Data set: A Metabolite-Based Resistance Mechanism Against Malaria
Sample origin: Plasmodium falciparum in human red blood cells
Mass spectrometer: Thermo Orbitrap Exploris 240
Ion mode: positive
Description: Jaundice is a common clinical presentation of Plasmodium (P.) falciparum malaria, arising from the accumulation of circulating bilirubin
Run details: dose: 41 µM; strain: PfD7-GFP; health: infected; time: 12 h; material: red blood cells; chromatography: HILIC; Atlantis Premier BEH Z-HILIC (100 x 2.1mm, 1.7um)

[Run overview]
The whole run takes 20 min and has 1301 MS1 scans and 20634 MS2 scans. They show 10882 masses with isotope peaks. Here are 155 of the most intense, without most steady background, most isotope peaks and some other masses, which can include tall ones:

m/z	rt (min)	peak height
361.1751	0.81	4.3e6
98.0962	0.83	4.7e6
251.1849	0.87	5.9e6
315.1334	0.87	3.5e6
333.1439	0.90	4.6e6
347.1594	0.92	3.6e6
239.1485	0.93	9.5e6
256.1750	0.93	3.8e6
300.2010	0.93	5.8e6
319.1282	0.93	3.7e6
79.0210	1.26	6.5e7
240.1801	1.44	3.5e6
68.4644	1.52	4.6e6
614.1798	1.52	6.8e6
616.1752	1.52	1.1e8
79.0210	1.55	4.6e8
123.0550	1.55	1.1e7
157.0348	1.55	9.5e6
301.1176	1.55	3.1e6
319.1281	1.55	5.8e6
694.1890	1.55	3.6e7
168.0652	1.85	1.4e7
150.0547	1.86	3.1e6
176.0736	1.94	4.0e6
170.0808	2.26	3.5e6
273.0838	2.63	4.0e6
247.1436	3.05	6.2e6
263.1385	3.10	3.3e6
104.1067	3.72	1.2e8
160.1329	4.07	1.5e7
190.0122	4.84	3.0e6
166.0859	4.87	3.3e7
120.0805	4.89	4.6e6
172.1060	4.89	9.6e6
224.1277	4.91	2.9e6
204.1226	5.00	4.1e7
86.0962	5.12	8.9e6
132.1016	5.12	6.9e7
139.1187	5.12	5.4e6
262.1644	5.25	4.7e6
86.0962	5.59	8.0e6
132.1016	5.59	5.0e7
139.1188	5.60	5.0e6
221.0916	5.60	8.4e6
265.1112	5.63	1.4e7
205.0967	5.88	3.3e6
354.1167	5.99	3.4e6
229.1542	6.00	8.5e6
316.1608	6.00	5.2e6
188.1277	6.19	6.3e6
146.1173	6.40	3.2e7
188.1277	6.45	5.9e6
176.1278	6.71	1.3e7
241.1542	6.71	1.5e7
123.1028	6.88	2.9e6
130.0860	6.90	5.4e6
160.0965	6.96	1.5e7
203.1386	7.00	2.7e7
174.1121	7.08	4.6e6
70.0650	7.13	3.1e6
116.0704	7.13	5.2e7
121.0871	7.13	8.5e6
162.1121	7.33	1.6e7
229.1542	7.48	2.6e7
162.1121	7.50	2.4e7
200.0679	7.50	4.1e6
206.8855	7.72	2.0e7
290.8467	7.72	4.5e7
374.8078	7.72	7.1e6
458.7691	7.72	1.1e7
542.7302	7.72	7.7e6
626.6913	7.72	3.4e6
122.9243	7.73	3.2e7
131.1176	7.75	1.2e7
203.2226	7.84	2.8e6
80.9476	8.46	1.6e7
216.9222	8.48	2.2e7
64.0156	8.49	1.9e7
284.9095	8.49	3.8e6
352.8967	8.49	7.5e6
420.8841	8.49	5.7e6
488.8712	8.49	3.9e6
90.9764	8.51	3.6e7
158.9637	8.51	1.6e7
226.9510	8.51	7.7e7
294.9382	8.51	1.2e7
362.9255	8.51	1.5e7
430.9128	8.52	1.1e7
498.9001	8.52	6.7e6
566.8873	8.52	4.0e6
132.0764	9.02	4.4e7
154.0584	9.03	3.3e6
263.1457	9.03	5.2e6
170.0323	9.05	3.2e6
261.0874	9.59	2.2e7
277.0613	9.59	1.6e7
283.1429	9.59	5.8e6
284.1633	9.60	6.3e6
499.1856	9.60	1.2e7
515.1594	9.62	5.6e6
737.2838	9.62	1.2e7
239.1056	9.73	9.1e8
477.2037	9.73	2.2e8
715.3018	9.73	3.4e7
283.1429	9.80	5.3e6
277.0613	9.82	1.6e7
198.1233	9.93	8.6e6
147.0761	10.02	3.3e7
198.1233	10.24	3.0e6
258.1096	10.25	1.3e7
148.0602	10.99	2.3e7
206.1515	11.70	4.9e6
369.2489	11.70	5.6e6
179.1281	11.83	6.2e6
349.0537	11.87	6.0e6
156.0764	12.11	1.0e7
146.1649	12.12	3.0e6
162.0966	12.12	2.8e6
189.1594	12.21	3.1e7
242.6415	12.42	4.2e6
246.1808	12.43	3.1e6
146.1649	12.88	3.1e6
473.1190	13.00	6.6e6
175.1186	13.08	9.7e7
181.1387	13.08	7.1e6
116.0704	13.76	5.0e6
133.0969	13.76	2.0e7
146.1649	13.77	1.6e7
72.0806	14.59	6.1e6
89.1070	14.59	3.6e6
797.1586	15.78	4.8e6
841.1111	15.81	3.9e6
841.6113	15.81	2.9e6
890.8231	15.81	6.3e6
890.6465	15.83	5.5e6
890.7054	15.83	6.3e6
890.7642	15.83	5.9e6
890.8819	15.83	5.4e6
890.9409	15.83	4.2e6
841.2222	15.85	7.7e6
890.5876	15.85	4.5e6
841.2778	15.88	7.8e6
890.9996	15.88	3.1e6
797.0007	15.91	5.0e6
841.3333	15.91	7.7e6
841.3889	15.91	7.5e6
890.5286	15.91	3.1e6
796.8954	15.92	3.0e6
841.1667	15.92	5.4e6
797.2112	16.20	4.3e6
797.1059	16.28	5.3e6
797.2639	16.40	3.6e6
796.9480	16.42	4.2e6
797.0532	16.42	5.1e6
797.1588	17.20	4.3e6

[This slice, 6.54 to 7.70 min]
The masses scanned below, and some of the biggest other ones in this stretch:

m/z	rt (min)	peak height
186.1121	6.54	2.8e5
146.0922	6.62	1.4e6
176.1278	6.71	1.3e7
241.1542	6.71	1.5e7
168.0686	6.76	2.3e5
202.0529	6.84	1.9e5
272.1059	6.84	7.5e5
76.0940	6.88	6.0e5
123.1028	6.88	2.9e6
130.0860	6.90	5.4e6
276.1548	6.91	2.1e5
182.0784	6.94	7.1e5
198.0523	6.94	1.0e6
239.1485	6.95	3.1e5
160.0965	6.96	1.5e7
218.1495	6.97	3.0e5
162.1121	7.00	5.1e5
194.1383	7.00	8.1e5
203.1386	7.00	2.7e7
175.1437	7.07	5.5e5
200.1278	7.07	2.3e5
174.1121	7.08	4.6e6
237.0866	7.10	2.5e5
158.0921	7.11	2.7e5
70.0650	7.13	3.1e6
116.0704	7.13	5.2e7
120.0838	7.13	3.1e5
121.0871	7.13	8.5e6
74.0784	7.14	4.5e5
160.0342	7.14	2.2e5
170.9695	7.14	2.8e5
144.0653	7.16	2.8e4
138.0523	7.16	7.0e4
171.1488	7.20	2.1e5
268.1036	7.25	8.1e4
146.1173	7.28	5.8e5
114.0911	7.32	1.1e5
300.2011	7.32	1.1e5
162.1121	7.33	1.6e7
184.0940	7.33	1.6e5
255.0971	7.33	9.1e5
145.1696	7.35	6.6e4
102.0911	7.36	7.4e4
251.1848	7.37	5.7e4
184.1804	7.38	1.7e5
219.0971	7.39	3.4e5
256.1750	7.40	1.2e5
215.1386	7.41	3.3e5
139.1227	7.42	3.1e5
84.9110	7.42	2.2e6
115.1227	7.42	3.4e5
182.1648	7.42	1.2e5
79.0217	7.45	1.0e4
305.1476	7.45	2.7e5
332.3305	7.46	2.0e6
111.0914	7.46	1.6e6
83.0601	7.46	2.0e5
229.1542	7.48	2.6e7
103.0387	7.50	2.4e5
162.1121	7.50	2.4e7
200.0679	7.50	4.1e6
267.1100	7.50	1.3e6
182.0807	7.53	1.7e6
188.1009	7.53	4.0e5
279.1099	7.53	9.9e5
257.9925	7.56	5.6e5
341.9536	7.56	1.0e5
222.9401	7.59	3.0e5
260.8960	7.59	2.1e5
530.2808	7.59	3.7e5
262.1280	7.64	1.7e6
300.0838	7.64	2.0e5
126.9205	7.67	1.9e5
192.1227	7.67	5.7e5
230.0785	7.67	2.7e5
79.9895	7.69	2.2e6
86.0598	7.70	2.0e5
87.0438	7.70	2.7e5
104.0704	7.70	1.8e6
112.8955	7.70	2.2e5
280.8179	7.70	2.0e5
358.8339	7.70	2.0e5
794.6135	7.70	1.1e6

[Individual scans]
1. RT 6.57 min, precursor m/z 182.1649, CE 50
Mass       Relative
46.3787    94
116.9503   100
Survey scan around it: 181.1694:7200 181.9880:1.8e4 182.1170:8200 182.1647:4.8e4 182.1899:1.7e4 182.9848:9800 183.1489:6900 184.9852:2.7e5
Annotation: Tentative composition C10H20N3+. A better scan would help confirm this. Much of the strong signal is not assigned to this ion. The spectrum may be mixed.

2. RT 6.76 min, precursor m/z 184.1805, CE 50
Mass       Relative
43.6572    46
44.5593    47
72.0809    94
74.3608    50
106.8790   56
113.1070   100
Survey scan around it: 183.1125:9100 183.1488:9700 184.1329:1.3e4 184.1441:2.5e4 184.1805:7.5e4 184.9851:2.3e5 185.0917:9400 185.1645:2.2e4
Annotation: C10H22N3+; most likely C10H21N3 as [M+H]+. No structure assigned. Much of the strong signal is not assigned to this ion.

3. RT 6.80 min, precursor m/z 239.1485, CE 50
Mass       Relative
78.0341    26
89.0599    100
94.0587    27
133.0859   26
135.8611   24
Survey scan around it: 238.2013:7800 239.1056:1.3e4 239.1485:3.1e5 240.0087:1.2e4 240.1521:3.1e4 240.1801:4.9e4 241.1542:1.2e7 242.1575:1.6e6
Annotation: [M+H]+ of C10H22O6; best candidate, uncertain: pentaethylene glycol, OCCOCCOCCOCCOCCO.
Possible structures for C10H22O6 [M+H]+ (probability):
  pentaethylene glycol, OCCOCCOCCOCCOCCO: 59%
  not listed: 41%
Annotated peaks:
  89.0599 C4H9O2+ (loss of C6H14O4)
  133.0859 C6H13O3+ (loss of C4H10O3)

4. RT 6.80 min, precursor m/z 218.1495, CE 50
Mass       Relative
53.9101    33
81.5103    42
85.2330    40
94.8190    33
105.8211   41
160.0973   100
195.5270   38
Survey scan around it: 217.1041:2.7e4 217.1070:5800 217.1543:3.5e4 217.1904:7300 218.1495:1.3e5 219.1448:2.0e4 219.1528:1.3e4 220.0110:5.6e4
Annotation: Tentative composition C9H20N3O3+. A better scan would help confirm this. Much of the strong signal is not assigned to this ion.

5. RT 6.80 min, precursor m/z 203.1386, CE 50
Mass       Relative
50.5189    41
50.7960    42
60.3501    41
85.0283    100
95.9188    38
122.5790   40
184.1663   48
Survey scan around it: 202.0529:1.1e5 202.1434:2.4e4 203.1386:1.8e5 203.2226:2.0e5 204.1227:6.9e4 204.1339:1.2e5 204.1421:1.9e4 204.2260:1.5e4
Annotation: Ion formula C9H19N2O3+; adduct and structure open. Much of the strong signal is not assigned to this ion. The spectrum may be mixed.

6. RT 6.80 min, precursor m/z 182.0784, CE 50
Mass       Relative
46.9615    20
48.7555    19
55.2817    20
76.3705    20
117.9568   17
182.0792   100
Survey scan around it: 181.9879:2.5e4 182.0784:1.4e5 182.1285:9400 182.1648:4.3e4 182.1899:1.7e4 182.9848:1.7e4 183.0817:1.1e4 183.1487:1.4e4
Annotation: Ion formula C7H13NNaO3+; adduct and structure open. This ion alone may not settle the call.

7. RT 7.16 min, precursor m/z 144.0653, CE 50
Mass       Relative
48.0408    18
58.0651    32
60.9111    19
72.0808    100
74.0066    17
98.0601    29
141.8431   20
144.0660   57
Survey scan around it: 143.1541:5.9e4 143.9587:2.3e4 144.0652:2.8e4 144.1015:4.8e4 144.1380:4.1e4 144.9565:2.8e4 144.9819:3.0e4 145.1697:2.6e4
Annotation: C6H10NO3+; most likely C6H9NO3 as [M+H]+. No structure assigned. The spectrum may be mixed.
Possible structures for C6H9NO3 [M+H]+ (probability):
  Trimethadione, CN1C(=O)OC(C)(C)C1=O: 22%
  not listed: 78%
Annotated peaks:
  58.0651 C3H8N+ (loss of C3H2O3)
  72.0808 C4H10N+ (loss of C2O3)
  98.0601 C5H8NO+ (loss of CH2O2)
  144.0660 precursor

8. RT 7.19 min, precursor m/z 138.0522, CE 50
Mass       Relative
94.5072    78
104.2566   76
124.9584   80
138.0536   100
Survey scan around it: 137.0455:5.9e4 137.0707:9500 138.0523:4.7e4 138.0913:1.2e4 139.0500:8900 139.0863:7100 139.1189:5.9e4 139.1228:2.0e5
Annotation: Tentative composition C5H9NNaO2+. This ion alone may not settle the call.

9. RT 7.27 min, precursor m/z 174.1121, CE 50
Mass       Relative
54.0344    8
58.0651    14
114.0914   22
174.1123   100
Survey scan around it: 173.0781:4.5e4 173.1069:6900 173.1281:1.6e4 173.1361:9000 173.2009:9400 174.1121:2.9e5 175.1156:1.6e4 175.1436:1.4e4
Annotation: C8H16NO3+; most likely C8H15NO3 as [M+H]+. No structure assigned.
Annotated peaks:
  54.0344 C3H4N+ (loss of C5H12O3)
  58.0651 C3H8N+ (loss of C5H8O3)
  114.0914 C6H12NO+ (loss of C2H4O2)
  174.1123 precursor

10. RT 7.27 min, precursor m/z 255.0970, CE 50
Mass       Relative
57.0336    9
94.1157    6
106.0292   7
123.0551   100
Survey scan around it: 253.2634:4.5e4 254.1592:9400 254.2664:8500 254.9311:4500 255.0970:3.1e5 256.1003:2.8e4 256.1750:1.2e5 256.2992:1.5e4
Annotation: Nicotinamide riboside, NC(=O)c1ccc[n+](C2OC(CO)C(O)C2O)c1; C11H15N2O5, [M]+. No standard was run. Class: Organooxygen compounds.
Possible structures for C11H15N2O5 [M]+ (probability):
  Nicotinamide riboside, NC(=O)c1ccc[n+](C2OC(CO)C(O)C2O)c1: 93%
  not listed: 7%
Annotated peaks:
  57.0336 C3H5O+ (loss of C8H10N2O4)
  106.0292 C6H4NO+ (loss of C5H11NO4)
  123.0551 C6H7N2O+ (loss of C5H8O4)

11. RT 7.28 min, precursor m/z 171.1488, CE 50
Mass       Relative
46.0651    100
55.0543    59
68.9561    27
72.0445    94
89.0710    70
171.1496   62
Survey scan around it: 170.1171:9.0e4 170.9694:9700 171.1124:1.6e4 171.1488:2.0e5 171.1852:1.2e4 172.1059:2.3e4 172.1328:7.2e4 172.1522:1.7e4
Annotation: C9H19N2O+; most likely C9H18N2O as [M+H]+. No structure assigned.
Possible structures for C9H18N2O [M+H]+ (probability):
  3-Cyclohexyl-1,1-dimethylurea, CN(C)C(=O)NC1CCCCC1: 31%
  not listed: 69%
Annotated peaks:
  46.0651 C2H8N+ (loss of C7H11NO)
  55.0543 C4H7+ (loss of C5H12N2O)
  72.0445 C3H6NO+ (loss of C6H13N)
  89.0710 C3H9N2O+ (loss of C6H10)
  171.1496 precursor

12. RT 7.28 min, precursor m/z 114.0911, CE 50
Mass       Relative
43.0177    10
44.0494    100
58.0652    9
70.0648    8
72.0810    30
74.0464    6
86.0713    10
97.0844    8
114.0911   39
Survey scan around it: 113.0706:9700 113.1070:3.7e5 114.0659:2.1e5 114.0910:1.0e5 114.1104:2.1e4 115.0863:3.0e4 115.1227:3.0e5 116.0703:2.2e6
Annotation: Ion formula C6H12NO+; adduct and structure open.
Annotated peaks:
  43.0177 C2H3O+ (loss of C4H9N)
  44.0494 C2H6N+ (loss of C4H6O)
  58.0652 C3H8N+ (loss of C3H4O)
  70.0648 C4H8N+ (loss of C2H4O)
  72.0810 C4H10N+ (loss of C2H2O)
  114.0911 precursor

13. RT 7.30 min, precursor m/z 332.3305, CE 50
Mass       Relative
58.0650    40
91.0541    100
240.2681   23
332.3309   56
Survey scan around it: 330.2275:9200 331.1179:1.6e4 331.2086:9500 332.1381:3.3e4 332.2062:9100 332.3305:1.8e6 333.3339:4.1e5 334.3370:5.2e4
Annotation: Benzyl-dimethyl-tetradecylammonium, CCCCCCCCCCCCCC[N+](C)(C)Cc1ccccc1 or a close isomer (C23H42N, [M]+). Class: Benzene and substituted derivatives.
Annotated peaks:
  58.0650 C3H8N+
  91.0541 C7H7+
  240.2681 C16H34N+ (loss of C7H8)
  332.3309 precursor

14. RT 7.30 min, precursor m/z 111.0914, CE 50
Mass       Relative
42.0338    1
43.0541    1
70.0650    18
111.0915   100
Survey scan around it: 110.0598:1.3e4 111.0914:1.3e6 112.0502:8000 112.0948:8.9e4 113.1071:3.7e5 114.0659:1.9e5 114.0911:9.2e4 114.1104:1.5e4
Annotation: Ion formula C6H11N2+; adduct and structure open.
Annotated peaks:
  42.0338 C2H4N+ (loss of C4H7N)
  43.0541 C3H7+ (loss of C3H4N2)
  70.0650 C4H8N+ (loss of C2H3N)
  111.0915 precursor

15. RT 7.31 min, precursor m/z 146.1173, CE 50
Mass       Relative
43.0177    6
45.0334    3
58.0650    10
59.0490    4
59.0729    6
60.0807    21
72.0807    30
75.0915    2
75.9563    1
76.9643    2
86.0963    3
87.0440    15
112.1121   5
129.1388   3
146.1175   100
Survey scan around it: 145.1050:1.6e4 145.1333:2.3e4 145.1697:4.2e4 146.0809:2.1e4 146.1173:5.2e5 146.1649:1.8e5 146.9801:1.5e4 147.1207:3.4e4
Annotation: Level 3: related to the [M+H]+ ion of Valine betaine, CC(C)C(C(=O)[O-])[N+](C)(C)C, with -CH2 (-14.0157 Da). 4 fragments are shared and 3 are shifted. So [M+H]+ of C7H15NO2. Suggests one CH2 fewer (demethylated form or lower homolog). The formula is firmer than the structure.
Annotated peaks:
  43.0177 C2H3O+ (loss of C5H13NO)
  45.0334 C2H5O+ (loss of C5H11NO)
  58.0650 C3H8N+ (loss of C4H8O2)
  59.0490 C3H7O+ (loss of C4H9NO)
  60.0807 C3H10N+ (loss of C4H6O2)
  72.0807 C4H10N+ (loss of C3H6O2)
  86.0963 C5H12N+ (loss of C2H4O2)
  87.0440 C4H7O2+ (loss of C3H9N)
  146.1175 precursor

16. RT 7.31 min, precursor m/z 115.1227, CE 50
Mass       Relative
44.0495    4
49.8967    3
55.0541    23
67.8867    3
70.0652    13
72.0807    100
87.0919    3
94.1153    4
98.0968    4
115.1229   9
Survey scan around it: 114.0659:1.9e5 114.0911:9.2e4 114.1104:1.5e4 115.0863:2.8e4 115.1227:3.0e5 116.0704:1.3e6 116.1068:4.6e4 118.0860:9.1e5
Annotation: C6H15N2+; most likely C6H14N2 as [M+H]+. No structure assigned.
Possible structures for C6H14N2 [M+H]+ (probability):
  2,4,5-trimethylimidazolidine, CC1NC(C)C(C)N1: 5%
  2-methyl-1,3-diazepane, CC1NCCCCN1: 4%
  N'-ethenylbutane-1,4-diamine, C=CNCCCCN: 4%
  2-(aziridin-1-yl)-2-methylpropan-1-amine, CC(C)(CN)N1CC1: 3%
  not listed: 84%
Annotated peaks:
  55.0541 C4H7+ (loss of C2H8N2)
  70.0652 C4H8N+ (loss of C2H7N)
  72.0807 C4H10N+ (loss of C2H5N)
  98.0968 C6H12N+ (loss of NH3)
  115.1229 precursor

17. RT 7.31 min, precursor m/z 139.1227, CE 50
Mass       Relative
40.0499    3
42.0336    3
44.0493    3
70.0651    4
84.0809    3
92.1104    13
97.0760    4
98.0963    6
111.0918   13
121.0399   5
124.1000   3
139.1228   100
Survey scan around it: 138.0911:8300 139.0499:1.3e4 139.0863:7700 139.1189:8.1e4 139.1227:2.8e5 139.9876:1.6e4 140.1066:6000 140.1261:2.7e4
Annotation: Ion formula C8H15N2+; adduct and structure open.
Annotated peaks:
  42.0336 C2H4N+ (loss of C6H11N)
  44.0493 C2H6N+ (loss of C6H9N)
  70.0651 C4H8N+ (loss of C4H7N)
  84.0809 C5H10N+ (loss of C3H5N)
  97.0760 C5H9N2+ (loss of C3H6)
  98.0963 C6H12N+ (loss of C2H3N)
  111.0918 C6H11N2+ (loss of C2H4)
  139.1228 precursor

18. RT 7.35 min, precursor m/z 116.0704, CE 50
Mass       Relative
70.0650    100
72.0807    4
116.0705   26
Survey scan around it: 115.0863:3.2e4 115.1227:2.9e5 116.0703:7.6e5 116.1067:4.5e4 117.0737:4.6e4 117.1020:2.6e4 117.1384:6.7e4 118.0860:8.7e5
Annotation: Elutes with scan 8, and the two masses fit one molecule, C5H9NO2, as [M+Na]+ there and [M+H]+ here. Proline, O=C(O)C1CCCN1; C5H9NO2, [M+H]+. No standard was run. Class: Carboxylic acids and derivatives.
Possible structures for C5H9NO2 [M+H]+ (probability):
  Proline, O=C(O)C1CCCN1: 96%
  not listed: 4%
Annotated peaks:
  70.0650 C4H8N+ pyrrolinium (proline/pyrrolidine immonium)
  116.0705 precursor

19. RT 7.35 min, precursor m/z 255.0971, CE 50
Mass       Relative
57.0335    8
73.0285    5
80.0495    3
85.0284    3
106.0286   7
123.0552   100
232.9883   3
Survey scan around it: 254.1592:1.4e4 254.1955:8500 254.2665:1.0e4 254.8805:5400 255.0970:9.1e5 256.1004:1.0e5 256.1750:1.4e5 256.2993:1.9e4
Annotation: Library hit: Nicotinamide riboside; C11H15N2O5; [M]+; NC(=O)c1ccc[n+](C2OC(CO)C(O)C2O)c1.
Annotated peaks:
  57.0335 C3H5O+ (loss of C8H10N2O4)
  73.0285 C3H5O2+ (loss of C8H10N2O3)
  80.0495 C5H6N+ (loss of C6H9NO5)
  85.0284 C4H5O2+ (loss of C7H10N2O3)
  106.0286 C6H4NO+ (loss of C5H11NO4)
  123.0552 C6H7N2O+ (loss of C5H8O4)

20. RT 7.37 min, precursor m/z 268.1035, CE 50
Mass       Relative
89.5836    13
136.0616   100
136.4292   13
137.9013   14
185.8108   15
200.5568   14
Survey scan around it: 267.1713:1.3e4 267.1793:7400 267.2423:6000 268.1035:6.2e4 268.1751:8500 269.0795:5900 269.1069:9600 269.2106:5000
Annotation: Ion formula C10H14N5O4+; adduct and structure open.
Possible structures for C10H13N5O4 [M+H]+ (probability):
  2-(hydroxymethyl)-5-(2-imino-1H-purin-9-yl)oxolane-3,4-diol, N=c1nc2c(c[nH]1)ncn2C1OC(CO)C(O)C1O: 16%
  Adenosine, Nc1ncnc2c1ncn2C1OC(CO)C(O)C1O: 6%
  2-(6-aminopurin-9-yl)oxane-3,4,5-triol, Nc1ncnc2c1ncn2C1OCC(O)C(O)C1O: 5%
  not listed: 73%
Annotated peaks:
  136.0616 C5H6N5+ (loss of C5H8O4)

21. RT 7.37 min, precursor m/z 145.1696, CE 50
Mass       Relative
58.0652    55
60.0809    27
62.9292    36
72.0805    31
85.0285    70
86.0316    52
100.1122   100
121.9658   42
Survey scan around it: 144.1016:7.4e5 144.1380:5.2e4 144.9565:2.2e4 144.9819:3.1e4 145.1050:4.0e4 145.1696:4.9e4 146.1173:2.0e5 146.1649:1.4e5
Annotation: Ion formula C8H21N2+; adduct and structure open.
Annotated peaks:
  58.0652 C3H8N+ (loss of C5H13N)
  60.0809 C3H10N+ (loss of C5H11N)
  72.0805 C4H10N+ (loss of C4H11N)
  100.1122 C6H14N+ (loss of C2H7N)

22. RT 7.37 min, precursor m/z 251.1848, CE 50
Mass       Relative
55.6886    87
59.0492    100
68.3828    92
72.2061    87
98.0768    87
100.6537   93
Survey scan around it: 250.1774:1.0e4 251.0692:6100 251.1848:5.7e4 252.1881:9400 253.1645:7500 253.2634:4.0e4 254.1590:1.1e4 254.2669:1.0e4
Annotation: Ion formula C12H27O5+; adduct and structure open. A better scan would help confirm this. Much of the strong signal is not assigned to this ion.

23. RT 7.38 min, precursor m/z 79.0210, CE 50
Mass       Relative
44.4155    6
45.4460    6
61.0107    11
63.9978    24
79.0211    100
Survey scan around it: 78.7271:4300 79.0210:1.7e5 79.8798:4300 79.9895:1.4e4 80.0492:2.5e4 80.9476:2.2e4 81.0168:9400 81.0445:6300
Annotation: Dimethyl sulfoxide, C[S+](C)[O-]; C2H6OS, [M+H]+. No standard was run.
Possible structures for C2H6OS [M+H]+ (probability):
  Dimethyl sulfoxide, C[S+](C)[O-]: 90%
  not listed: 10%
Annotated peaks:
  61.0107 C2H5S+ (loss of H2O)
  79.0211 precursor

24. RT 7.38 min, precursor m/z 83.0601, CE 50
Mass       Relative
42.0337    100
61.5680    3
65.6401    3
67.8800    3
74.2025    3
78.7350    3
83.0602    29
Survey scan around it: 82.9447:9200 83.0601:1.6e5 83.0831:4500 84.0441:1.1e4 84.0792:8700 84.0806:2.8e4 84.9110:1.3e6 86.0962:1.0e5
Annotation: Ion formula C4H7N2+; adduct and structure open. A better scan would help confirm this.
Annotated peaks:
  42.0337 C2H4N+ (loss of C2H3N)
  83.0602 precursor

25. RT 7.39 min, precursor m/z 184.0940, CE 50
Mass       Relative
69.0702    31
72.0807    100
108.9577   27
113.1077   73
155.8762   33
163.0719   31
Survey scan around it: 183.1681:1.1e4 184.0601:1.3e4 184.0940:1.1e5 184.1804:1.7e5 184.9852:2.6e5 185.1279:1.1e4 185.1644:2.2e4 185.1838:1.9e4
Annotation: Tentative composition C7H15NNaO3+. A better scan would help confirm this. Much of the strong signal is not assigned to this ion. The spectrum may be mixed.

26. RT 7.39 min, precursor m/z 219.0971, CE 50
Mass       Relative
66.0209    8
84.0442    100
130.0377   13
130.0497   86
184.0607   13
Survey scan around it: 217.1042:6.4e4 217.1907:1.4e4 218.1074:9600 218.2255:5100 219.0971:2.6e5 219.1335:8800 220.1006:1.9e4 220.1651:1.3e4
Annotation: Ion formula C8H15N2O5+; adduct and structure open.
Possible structures for C8H14N2O5 [M+H]+ (probability):
  Alanine glutamate, CC(N)C(=O)NC(CCC(=O)O)C(=O)O: 15%
  CC(NC(=O)CCC(N)C(=O)O)C(=O)O: 6%
  not listed: 79%
Annotated peaks:
  84.0442 C4H6NO+ (loss of C4H9NO4)
  130.0497 C5H8NO3+ (loss of C3H7NO2)
  184.0607 C8H10NO4+ (loss of H2O + NH3)

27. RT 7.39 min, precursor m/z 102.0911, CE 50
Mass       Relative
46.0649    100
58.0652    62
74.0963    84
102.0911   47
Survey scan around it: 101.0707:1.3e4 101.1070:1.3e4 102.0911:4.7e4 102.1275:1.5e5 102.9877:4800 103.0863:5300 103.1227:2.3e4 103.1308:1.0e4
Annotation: Ion formula C5H12NO+; adduct and structure open. May be an in-source fragment.
Annotated peaks:
  46.0649 C2H8N+ (loss of C3H4O)
  58.0652 C3H8N+ (loss of C2H4O)
  74.0963 C4H12N+ (loss of CO)
  102.0911 precursor

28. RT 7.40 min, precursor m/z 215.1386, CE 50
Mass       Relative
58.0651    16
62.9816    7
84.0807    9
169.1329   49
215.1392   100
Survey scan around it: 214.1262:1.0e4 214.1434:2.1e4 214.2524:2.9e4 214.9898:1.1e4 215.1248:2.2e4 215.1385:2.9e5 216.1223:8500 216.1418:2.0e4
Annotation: C10H19N2O3+; most likely C10H18N2O3 as [M+H]+. No structure assigned.
Possible structures for C10H18N2O3 [M+H]+ (probability):
  2-[(2-oxoazepan-3-yl)amino]butanoic acid, CCC(NC1CCCCNC1=O)C(=O)O: 13%
  not listed: 87%
Annotated peaks:
  58.0651 C3H8N+ (loss of C7H11NO3)
  84.0807 C5H10N+ (loss of C5H9NO3)
  169.1329 C9H17N2O+ (loss of CH2O2)
  215.1392 precursor

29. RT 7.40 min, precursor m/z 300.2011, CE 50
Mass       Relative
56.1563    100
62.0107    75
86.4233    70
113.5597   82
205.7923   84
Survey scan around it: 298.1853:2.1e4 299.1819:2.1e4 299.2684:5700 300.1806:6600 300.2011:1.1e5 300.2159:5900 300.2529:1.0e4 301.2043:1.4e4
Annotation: Tentative composition C12H30NO7+. This ion alone may not settle the call. Much of the strong signal is not assigned to this ion.

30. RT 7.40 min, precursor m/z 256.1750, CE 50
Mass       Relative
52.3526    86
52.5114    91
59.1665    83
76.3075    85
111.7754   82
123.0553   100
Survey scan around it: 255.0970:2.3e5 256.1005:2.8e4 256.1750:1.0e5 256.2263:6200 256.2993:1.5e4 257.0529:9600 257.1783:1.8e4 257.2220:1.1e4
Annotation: Ion formula C10H26NO6+; adduct and structure open. This ion alone may not settle the call. Much of the strong signal is not assigned to this ion.

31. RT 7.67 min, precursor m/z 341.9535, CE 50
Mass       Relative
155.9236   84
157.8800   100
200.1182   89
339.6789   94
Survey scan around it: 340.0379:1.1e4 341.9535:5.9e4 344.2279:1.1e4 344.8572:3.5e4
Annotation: Reads as inorganic or metal-containing ion.

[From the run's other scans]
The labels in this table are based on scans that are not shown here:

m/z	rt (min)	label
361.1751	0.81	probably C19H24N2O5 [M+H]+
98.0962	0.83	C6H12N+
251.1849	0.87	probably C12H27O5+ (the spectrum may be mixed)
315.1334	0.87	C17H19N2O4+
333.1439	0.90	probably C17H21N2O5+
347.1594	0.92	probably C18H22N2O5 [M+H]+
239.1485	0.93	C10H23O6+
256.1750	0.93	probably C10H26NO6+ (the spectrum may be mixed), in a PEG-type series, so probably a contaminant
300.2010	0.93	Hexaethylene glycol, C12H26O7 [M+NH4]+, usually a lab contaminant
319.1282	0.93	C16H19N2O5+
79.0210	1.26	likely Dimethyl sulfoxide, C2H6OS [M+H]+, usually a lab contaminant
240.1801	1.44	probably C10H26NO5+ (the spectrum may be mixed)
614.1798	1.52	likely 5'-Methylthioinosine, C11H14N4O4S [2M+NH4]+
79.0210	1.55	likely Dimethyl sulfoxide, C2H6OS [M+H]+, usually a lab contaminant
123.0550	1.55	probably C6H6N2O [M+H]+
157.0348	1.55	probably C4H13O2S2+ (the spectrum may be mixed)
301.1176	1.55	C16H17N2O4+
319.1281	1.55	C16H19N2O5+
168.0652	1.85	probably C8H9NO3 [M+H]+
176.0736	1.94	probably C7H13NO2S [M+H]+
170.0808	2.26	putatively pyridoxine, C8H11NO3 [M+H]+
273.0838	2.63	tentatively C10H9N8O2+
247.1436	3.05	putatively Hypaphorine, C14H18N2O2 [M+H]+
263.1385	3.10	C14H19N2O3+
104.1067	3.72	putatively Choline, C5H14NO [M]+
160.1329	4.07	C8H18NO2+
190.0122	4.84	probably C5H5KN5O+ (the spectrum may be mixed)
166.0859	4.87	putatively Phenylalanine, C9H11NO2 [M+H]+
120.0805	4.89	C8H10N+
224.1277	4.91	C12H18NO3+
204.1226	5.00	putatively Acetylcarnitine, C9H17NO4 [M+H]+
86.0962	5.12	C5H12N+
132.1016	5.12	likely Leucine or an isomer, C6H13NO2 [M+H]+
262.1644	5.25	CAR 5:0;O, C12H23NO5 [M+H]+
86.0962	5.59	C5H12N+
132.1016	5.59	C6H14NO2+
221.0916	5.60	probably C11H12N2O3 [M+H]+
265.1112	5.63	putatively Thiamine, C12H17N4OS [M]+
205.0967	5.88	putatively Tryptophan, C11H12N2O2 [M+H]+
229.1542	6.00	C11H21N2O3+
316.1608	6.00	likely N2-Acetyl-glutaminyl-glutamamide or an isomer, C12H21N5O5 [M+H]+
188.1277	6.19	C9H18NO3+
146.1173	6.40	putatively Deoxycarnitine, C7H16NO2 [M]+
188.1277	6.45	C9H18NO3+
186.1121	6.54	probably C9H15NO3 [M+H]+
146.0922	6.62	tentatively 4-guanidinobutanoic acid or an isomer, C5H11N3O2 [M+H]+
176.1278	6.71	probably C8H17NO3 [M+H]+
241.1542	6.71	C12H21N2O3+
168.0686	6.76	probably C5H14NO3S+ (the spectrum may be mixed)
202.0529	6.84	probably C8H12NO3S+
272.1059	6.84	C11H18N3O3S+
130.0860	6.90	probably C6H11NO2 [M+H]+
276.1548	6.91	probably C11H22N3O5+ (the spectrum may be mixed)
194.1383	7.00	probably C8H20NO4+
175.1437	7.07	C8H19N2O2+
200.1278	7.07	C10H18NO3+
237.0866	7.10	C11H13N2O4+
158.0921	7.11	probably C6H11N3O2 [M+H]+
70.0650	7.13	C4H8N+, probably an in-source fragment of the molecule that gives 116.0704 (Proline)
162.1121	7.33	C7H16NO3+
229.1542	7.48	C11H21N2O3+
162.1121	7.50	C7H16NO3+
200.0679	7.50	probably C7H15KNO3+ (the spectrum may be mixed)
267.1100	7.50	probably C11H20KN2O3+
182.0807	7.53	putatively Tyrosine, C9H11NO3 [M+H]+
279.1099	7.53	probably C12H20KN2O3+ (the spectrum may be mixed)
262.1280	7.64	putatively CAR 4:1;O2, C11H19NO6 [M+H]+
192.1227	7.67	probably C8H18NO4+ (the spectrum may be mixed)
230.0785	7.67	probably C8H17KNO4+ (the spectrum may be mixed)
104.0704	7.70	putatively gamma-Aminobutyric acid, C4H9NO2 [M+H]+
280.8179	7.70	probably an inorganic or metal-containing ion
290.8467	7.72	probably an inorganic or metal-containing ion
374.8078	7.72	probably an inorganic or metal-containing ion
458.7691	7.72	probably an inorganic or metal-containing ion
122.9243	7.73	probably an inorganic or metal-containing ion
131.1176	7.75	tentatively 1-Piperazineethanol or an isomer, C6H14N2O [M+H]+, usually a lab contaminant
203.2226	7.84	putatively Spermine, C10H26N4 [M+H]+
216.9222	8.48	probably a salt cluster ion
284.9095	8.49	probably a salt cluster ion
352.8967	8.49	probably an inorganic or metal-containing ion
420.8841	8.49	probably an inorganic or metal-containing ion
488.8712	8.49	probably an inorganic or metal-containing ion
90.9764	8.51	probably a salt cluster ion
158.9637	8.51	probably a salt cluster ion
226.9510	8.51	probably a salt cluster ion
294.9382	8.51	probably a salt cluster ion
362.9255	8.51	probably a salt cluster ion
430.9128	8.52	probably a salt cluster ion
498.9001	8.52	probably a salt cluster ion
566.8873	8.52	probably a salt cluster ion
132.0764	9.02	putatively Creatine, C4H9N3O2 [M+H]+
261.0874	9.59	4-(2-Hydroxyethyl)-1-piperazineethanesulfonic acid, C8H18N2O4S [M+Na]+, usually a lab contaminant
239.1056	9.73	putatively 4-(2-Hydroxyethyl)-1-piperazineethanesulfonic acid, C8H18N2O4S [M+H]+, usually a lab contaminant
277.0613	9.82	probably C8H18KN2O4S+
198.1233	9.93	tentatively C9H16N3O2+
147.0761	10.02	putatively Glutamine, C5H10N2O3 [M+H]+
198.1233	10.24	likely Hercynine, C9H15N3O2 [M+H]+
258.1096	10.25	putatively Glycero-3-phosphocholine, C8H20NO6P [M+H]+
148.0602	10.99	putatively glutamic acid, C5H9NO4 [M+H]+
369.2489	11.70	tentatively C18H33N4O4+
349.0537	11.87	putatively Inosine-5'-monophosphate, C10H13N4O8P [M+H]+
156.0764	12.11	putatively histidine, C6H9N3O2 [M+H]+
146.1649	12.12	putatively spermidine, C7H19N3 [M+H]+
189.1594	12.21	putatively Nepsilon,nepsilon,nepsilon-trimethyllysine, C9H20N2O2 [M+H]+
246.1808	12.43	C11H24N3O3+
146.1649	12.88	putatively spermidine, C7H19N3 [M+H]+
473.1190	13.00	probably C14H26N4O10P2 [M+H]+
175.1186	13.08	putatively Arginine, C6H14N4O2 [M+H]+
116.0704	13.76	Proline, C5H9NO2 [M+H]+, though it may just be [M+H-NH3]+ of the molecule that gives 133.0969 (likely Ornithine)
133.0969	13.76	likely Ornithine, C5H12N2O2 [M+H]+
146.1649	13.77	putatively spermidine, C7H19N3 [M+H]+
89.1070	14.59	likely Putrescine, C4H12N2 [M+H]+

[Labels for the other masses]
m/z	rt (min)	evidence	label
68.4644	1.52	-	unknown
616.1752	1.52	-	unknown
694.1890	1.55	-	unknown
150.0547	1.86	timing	probably [M+H-H2O]+ of the molecule that gives 168.0652 (C8H9NO3)
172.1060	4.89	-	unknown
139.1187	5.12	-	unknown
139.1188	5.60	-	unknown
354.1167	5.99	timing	probably [M+K]+ of the molecule that gives 316.1608 (likely N2-Acetyl-glutaminyl-glutamamide or an isomer)
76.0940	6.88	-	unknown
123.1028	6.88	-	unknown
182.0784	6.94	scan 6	probably C7H13NNaO3+, which with 160.0965 and 198.0523 fits [M+Na]+ of C7H13NO3
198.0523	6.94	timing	probably [M+K]+ of the molecule that gives 182.0784 (C7H13NO3)
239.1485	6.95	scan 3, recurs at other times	tentatively pentaethylene glycol, C10H22O6 [M+H]+, usually a lab contaminant (perhaps background, or a peak's tail)
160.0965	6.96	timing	probably [M+H]+ of the molecule that gives 182.0784 (C7H13NO3)
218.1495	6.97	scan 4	tentatively C9H20N3O3+ (the spectrum may be mixed)
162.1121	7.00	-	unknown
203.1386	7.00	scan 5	probably C9H19N2O3+ (the spectrum may be mixed)
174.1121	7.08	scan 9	probably C8H15NO3 [M+H]+
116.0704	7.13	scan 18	Proline, C5H9NO2 [M+H]+
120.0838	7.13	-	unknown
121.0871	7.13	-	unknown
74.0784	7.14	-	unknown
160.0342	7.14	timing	probably [M+2Na-H]+ of the molecule that gives 116.0704 (Proline)
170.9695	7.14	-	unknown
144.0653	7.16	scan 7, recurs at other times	probably C6H9NO3 [M+H]+ (the spectrum may be mixed) (perhaps background, or a peak's tail)
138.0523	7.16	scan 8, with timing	probably [M+Na]+ of the molecule that gives 116.0704 (Proline)
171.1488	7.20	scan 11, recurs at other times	probably C9H18N2O [M+H]+ (perhaps background, or a peak's tail)
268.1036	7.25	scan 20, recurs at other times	C10H14N5O4+ (perhaps background, or a peak's tail)
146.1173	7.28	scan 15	probably C7H15NO2 [M+H]+
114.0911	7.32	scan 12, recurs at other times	C6H12NO+ (perhaps background, or a peak's tail)
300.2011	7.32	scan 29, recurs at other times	tentatively C12H30NO7+ (the spectrum may be mixed) (perhaps background, or a peak's tail)
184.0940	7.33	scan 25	tentatively C7H15NNaO3+ (the spectrum may be mixed)
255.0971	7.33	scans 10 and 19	Nicotinamide riboside, C11H15N2O5 [M]+
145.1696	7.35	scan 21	C8H21N2+
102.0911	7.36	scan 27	C5H12NO+
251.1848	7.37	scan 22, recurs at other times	probably C12H27O5+ (the spectrum may be mixed) (perhaps background, or a peak's tail)
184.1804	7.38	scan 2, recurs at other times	probably C10H21N3 [M+H]+ (the spectrum may be mixed) (perhaps background, or a peak's tail)
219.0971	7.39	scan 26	C8H15N2O5+
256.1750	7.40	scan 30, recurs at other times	probably C10H26NO6+ (the spectrum may be mixed) (perhaps background, or a peak's tail)
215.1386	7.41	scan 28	probably C10H18N2O3 [M+H]+
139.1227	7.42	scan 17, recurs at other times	C8H15N2+ (perhaps background, or a peak's tail)
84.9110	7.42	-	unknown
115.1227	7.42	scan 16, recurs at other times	probably C6H14N2 [M+H]+ (perhaps background, or a peak's tail)
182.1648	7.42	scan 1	tentatively C10H20N3+ (the spectrum may be mixed)
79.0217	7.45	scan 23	Dimethyl sulfoxide, C2H6OS [M+H]+, usually a lab contaminant
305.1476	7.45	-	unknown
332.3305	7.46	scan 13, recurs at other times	Benzyl-dimethyl-tetradecylammonium or an isomer, C23H42N [M]+, usually a lab contaminant (perhaps background, or a peak's tail)
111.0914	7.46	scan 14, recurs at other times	C6H11N2+ (perhaps background, or a peak's tail)
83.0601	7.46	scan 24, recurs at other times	probably C4H7N2+ (perhaps background, or a peak's tail)
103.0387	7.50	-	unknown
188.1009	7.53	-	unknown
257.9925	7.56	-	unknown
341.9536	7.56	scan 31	probably an inorganic or metal-containing ion
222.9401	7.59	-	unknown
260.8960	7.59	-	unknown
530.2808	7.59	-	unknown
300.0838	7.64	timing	probably [M+K]+ of the molecule that gives 262.1280 (putatively CAR 4:1;O2)
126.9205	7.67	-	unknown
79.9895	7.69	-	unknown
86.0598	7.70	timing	probably [M+H-H2O]+ of the molecule that gives 104.0704 (putatively gamma-Aminobutyric acid)
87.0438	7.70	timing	probably [M+H-NH3]+ of the molecule that gives 104.0704 (putatively gamma-Aminobutyric acid)
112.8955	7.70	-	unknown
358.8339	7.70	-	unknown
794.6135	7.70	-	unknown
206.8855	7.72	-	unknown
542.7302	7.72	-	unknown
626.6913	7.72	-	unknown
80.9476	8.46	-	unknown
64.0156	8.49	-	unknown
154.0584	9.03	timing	probably [M+Na]+ of the molecule that gives 132.0764 (putatively Creatine)
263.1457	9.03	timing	probably [2M+H]+ of the molecule that gives 132.0764 (putatively Creatine)
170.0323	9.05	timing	probably [M+K]+ of the molecule that gives 132.0764 (putatively Creatine)
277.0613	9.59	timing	probably [M+K]+ of the molecule that gives 261.0874 (C8H18N2O4S), usually a lab contaminant
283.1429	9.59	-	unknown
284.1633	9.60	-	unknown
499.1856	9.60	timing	probably [2M+Na]+ of the molecule that gives 261.0874 (C8H18N2O4S), usually a lab contaminant
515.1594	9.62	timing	probably [2M+K]+ of the molecule that gives 261.0874 (C8H18N2O4S), usually a lab contaminant
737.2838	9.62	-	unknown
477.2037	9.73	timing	probably [2M+H]+ of the molecule that gives 239.1056 (C8H18N2O4S), usually a lab contaminant
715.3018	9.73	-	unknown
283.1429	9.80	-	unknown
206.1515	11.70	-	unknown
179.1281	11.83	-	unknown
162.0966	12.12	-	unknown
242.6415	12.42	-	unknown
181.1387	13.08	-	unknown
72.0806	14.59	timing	probably [M+H-NH3]+ of the molecule that gives 89.1070 (likely Putrescine)
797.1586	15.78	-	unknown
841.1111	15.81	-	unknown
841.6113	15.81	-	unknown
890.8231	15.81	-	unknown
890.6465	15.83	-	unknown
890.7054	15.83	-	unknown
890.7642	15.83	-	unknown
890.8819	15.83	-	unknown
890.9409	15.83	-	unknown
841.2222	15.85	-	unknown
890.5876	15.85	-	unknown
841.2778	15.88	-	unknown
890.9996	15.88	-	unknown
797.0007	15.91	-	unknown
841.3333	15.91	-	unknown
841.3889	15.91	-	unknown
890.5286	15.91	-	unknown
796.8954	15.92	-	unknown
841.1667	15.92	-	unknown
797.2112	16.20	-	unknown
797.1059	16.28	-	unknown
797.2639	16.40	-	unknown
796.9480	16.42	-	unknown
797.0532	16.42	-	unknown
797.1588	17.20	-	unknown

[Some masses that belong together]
- At 1.85 min, 2 masses probably come from one molecule, C8H9NO3: 168.0652 [M+H]+ and 150.0547 [M+H-H2O]+.
- At 6.00 min, 2 masses probably come from one molecule, likely N2-Acetyl-glutaminyl-glutamamide or an isomer (C12H21N5O5): 316.1608 [M+H]+ and 354.1167 [M+K]+.
- At 6.94 min, 3 masses probably come from one molecule, C7H13NO3: 182.0784 [M+Na]+, 160.0965 [M+H]+ and 198.0523 [M+K]+.
- At 7.13 min, 4 masses probably come from one molecule, Proline (C5H9NO2): 116.0704 [M+H]+, 138.0523 [M+Na]+, 160.0342 [M+2Na-H]+ and 70.0650 fragment.
- At 7.64 min, 2 masses probably come from one molecule, putatively CAR 4:1;O2 (C11H19NO6): 262.1280 [M+H]+ and 300.0838 [M+K]+.
- At 7.70 min, 3 masses probably come from one molecule, putatively gamma-Aminobutyric acid (C4H9NO2): 104.0704 [M+H]+, 86.0598 [M+H-H2O]+ and 87.0438 [M+H-NH3]+.
- At 9.02 min, 4 masses probably come from one molecule, putatively Creatine (C4H9N3O2): 132.0764 [M+H]+, 154.0584 [M+Na]+, 170.0323 [M+K]+ and 263.1457 [2M+H]+.
- At 9.59 min, 4 masses probably come from one molecule, 4-(2-Hydroxyethyl)-1-piperazineethanesulfonic acid (C8H18N2O4S), usually a lab contaminant: 261.0874 [M+Na]+, 277.0613 [M+K]+, 499.1856 [2M+Na]+ and 515.1594 [2M+K]+.
- At 9.73 min, 2 masses probably come from one molecule, putatively 4-(2-Hydroxyethyl)-1-piperazineethanesulfonic acid (C8H18N2O4S), usually a lab contaminant: 239.1056 [M+H]+ and 477.2037 [2M+H]+.
- At 14.59 min, 2 masses probably come from one molecule, likely Putrescine (C4H12N2): 89.1070 [M+H]+ and 72.0806 [M+H-NH3]+.